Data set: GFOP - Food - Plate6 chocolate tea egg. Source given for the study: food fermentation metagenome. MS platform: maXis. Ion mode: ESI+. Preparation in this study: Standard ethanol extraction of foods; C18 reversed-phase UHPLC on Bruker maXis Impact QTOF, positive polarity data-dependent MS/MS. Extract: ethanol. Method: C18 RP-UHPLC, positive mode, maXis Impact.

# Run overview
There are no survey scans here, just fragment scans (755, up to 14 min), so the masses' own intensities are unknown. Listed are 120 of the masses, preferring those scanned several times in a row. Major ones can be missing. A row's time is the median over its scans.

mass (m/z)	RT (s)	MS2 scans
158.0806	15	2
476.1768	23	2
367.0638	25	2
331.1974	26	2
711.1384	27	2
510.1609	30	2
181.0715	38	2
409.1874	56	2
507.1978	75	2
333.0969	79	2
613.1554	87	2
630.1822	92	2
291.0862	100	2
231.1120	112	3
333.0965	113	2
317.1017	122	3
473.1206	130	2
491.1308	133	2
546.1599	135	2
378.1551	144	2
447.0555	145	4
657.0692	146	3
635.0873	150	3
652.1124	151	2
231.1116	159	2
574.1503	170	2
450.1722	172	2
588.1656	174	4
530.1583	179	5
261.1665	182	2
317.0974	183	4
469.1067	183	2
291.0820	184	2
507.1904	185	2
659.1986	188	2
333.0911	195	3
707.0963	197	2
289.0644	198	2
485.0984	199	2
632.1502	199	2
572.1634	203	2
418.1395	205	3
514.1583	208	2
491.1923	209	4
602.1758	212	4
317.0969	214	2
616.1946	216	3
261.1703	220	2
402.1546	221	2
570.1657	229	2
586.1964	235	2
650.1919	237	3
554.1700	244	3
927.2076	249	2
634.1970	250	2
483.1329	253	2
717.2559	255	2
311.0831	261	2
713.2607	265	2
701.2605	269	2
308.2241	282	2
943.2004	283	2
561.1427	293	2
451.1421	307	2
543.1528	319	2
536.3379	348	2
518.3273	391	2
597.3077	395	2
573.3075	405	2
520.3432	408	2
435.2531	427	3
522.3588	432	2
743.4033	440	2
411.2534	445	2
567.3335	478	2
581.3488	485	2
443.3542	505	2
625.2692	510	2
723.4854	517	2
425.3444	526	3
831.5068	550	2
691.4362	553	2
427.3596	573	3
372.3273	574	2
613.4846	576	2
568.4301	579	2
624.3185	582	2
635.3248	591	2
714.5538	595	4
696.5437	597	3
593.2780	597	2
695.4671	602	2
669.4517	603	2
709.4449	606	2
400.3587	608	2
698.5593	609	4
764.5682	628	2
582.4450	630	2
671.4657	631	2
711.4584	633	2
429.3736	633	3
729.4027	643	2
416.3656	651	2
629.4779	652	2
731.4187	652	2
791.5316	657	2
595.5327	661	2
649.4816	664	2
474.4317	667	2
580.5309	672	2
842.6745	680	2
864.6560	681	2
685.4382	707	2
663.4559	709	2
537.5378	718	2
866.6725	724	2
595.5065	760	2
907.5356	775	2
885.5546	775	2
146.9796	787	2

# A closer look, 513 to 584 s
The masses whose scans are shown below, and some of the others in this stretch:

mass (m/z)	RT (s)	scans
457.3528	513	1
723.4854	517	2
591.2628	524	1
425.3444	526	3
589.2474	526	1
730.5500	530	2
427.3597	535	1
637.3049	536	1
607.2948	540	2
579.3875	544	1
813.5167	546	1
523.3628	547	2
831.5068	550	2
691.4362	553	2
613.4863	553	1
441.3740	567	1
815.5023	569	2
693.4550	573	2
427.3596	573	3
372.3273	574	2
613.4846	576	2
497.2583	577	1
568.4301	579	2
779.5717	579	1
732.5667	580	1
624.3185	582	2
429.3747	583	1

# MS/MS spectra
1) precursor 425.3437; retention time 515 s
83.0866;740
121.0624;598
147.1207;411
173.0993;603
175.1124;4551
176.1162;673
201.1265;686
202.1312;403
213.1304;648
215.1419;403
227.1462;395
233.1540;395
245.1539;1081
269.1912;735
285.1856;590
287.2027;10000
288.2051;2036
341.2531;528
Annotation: Likely formula C29H44O2 ([M+H]+, ion C29H45O2+). (p = 0.83). Likely class: Steroids and steroid derivatives.
Possible structures for C29H44O2 [M+H]+ (probability):
- CCC(C=CC(C)C1CCC2C3=C(CCC21C)C1(C)CCC(O)CC1=CC3=O)C(C)C: 0.25
- none of these: 0.75

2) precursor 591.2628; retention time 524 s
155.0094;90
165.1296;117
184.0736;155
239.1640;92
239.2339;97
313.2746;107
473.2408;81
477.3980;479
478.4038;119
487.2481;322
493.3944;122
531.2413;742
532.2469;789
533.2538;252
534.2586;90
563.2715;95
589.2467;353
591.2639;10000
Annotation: Neutral losses: C2H4O2 to 531.2413. No formula scored well. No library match.

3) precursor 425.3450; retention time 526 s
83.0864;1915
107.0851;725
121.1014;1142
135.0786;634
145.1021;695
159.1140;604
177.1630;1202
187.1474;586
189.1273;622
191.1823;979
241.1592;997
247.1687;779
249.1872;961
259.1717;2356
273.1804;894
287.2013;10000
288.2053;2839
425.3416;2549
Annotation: Likely formula C29H44O2 ([M+H]+, ion C29H45O2+). A better scan would help confirm this. (p = 0.70).
Possible structures for C29H44O2 [M+H]+ (probability):
- CCC(C=CC(C)C1CCC2C3=C(CCC21C)C1(C)CCC(O)CC1=CC3=O)C(C)C: 0.18
- none of these: 0.82

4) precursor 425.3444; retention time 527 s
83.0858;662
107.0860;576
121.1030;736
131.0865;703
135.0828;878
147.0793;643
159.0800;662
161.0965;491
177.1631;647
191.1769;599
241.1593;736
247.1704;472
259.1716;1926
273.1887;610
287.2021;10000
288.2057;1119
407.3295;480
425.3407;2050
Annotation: Formula candidates: C29H45O2+, score 0.55. Under C29H45O2+: assigned product ions: 287.2021 C19H27O2+, 259.1716 C17H23O2+, 241.1593 C17H21O+, 131.0865 C10H11+. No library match.

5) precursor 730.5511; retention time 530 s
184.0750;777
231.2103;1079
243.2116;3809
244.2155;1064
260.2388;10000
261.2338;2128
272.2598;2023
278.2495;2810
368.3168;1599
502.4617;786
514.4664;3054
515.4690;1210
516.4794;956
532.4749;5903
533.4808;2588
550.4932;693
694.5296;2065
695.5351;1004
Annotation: Neutral losses: 2 H2O to 694.5296. Assigned ions: 532.4749 C34H62NO3+, 278.2495 C18H32NO+, 260.2388 C18H30N+, 243.2116 C18H27+. Likely the lipid HexCer 34:2;O4 (C40H75NO10, [M+H]+). (p = 0.80)

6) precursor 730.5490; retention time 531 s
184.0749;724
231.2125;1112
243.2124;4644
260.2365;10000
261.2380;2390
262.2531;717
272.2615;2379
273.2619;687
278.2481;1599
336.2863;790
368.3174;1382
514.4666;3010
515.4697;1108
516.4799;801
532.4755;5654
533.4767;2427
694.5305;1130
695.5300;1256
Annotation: Neutral losses: 2 H2O to 694.5305. Likely the lipid HexCer 34:2;O4 (C40H75NO10, [M+H]+). A better scan would help confirm this. (p = 0.77)

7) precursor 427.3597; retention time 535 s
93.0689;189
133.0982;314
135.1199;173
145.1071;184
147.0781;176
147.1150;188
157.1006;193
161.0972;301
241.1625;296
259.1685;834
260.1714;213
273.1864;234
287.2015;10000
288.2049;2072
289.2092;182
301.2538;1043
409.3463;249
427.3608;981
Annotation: Formula only (level 4): ion C29H47O2+; adduct uncertain.

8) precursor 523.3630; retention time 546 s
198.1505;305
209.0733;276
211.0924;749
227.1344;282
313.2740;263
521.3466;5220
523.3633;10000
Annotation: Assigned ions: 313.2740 C19H37O3+, 211.0924 C9H16NaO4+. Ion formula probably C28H52NaO7+.

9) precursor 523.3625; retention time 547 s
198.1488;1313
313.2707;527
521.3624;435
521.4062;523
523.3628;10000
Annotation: Ion formula probably C28H52NaO7+. A better scan would help confirm this.

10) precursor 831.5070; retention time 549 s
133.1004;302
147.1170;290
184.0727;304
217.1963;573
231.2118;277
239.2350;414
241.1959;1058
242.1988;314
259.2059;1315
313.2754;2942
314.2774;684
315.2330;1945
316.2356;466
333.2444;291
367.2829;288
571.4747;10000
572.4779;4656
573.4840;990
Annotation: Tentatively the lipid PI 34:4 (C43H75O13P, [M+H]+). (p = 0.50)

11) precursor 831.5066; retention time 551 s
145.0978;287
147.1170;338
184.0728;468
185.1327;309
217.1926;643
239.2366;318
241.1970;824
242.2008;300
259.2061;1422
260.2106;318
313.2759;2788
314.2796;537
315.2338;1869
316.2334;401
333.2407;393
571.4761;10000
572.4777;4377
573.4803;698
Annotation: Tentatively the lipid PI 34:4 (C43H75O13P, [M+H]+). (p = 0.50)

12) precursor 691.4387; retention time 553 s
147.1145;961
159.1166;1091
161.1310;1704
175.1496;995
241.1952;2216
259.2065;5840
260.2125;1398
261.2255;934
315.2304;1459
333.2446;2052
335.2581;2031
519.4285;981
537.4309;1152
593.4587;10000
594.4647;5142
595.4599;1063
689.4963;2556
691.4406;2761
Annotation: Neutral losses: H3PO4 to 593.4587. Likely formula C39H63O8P ([M+H]+, ion C39H64O8P+). (p = 0.86) Likely class: Glycerophospholipids.

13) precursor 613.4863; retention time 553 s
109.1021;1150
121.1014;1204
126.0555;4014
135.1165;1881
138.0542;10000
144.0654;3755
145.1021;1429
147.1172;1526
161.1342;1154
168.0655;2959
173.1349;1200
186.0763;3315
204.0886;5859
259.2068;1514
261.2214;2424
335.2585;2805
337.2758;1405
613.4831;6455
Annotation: Peaks explained: 335.2585 C21H35O3+, 261.2214 C18H29O+, 135.1165 C10H15+. Ion formula probably C39H65O5+. Some main peaks are unassigned, so the spectrum may be mixed.

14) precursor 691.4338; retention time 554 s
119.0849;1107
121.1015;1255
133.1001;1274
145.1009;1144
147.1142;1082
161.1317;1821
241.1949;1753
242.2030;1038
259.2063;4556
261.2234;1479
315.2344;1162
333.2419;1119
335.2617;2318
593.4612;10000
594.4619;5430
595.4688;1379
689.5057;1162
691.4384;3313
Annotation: Fragments: 593.4612 C39H61O4+, 259.2063 C18H27O+, 241.1949 C18H25+, 161.1317 C12H17+. Likely formula C39H63O8P ([M+H]+, ion C39H64O8P+). (p = 0.85) Likely class: Glycerophospholipids.

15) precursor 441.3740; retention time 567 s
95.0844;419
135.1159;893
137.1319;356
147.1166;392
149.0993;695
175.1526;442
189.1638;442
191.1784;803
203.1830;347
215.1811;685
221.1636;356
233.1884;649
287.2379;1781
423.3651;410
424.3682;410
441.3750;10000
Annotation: Ion formula C30H49O2+; adduct and structure open. (p = 0.99) Likely class: Prenol lipids.

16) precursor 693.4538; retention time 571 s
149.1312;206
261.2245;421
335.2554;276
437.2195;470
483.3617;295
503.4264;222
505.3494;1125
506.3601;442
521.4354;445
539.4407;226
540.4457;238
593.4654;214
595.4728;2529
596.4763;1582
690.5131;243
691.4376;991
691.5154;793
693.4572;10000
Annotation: Neutral losses: H3PO4 to 595.4728. Formula candidates: C39H66O8P+, score 0.22. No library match.

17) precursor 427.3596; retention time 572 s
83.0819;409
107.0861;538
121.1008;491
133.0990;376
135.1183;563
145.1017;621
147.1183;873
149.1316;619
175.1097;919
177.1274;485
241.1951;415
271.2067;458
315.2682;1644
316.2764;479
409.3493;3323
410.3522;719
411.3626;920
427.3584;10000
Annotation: Ion formula probably C29H47O2+. (p = 0.80) Likely class: Steroids and steroid derivatives.

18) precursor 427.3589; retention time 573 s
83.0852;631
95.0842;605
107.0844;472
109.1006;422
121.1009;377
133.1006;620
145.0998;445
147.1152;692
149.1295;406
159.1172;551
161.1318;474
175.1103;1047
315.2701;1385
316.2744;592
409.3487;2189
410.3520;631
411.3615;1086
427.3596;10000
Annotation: Neutral losses: H2O to 409.3487. Ion formula C29H47O2+; adduct and structure open. A better scan would help confirm this. (p = 0.98).
Possible structures for C29H46O2 [M+H]+ (probability):
- 7-Oxostigmasterol, CCC(C=CC(C)C1CCC2C3C(=O)C=C4CC(O)CCC4(C)C3CCC12C)C(C)C: 0.21
- none of these: 0.79

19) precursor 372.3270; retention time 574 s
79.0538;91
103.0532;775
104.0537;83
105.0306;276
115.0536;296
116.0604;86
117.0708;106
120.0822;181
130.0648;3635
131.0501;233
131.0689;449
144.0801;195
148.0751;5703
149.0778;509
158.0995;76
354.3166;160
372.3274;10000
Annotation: Likely formula C25H41NO ([M+H]+, ion C25H42NO+). (p = 0.82).
Possible structures for C25H41NO [M+H]+ (probability):
- N-hexadecyl-3-phenylprop-2-enamide, CCCCCCCCCCCCCCCCNC(=O)C=Cc1ccccc1: 0.21
- CCCCCCCCCCCCCCCC[N+]([O-])=CC=Cc1ccccc1 (in silico): 0.15
- none of these: 0.64

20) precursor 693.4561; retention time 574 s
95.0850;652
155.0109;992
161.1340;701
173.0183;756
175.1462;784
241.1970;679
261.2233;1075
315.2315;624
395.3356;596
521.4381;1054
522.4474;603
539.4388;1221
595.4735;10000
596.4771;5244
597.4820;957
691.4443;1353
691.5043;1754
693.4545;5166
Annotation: Neutral losses: H3PO4 to 595.4735. Likely formula C39H65O8P ([M+H]+, ion C39H66O8P+). (p = 0.72)

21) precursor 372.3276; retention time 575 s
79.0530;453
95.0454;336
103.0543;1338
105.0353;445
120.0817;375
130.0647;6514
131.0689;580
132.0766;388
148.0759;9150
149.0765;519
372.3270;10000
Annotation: Likely formula C25H41NO ([M+H]+, ion C25H42NO+). (p = 0.82).
Possible structures for C25H41NO [M+H]+ (probability):
- N-hexadecyl-3-phenylprop-2-enamide, CCCCCCCCCCCCCCCCNC(=O)C=Cc1ccccc1: 0.21
- CCCCCCCCCCCCCCCC[N+]([O-])=CC=Cc1ccccc1 (in silico): 0.15
- none of these: 0.64

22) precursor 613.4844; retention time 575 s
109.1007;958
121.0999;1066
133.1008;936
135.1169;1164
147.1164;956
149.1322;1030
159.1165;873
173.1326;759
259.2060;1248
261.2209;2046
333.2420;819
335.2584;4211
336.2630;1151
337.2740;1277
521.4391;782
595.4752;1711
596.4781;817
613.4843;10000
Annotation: Likely formula C39H64O5 ([M+H]+, ion C39H65O5+). (p = 0.95) Likely class: Glycerolipids.

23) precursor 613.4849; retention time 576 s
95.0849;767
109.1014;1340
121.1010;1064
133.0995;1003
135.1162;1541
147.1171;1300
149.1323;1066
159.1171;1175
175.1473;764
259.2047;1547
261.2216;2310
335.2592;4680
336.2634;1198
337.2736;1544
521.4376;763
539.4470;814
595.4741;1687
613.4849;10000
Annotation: Fragment formulas: 595.4741 C39H63O4+, 337.2736 C21H37O3+, 335.2592 C21H35O3+, 261.2216 C18H29O+, 259.2047 C18H27O+, 135.1162 C10H15+. Likely formula C39H64O5 ([M+H]+, ion C39H65O5+). (p = 0.94) Likely class: Glycerolipids.

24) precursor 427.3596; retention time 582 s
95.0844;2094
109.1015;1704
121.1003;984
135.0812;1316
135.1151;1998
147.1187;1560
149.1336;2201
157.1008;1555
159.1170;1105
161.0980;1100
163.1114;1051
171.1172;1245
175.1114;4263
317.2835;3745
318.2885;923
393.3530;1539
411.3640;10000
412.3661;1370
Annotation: Assigned ions: 317.2835 C22H37O+, 175.1114 C12H15O+. Ion formula probably C29H47O2+. (p = 0.63)

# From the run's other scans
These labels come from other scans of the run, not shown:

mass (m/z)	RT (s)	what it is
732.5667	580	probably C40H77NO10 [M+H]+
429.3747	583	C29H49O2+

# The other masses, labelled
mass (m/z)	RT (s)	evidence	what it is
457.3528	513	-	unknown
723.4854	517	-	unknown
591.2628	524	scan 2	unknown
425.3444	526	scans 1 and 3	probably C29H44O2 [M+H]+
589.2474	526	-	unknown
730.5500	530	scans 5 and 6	likely HexCer 34:2;O4, C40H75NO10 [M+H]+
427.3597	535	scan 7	C29H47O2+
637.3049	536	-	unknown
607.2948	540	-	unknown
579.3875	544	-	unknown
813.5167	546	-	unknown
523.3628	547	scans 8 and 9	tentatively C28H52NaO7+
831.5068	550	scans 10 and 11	tentatively PI 34:4, C43H75O13P [M+H]+
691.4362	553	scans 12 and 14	probably C39H63O8P [M+H]+
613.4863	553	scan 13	tentatively C39H65O5+ (the spectrum may be mixed)
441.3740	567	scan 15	C30H49O2+
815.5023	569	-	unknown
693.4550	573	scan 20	probably C39H65O8P [M+H]+
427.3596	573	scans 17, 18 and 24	tentatively C29H47O2+
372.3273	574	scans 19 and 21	probably C25H41NO [M+H]+
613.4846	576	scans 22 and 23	probably C39H64O5 [M+H]+
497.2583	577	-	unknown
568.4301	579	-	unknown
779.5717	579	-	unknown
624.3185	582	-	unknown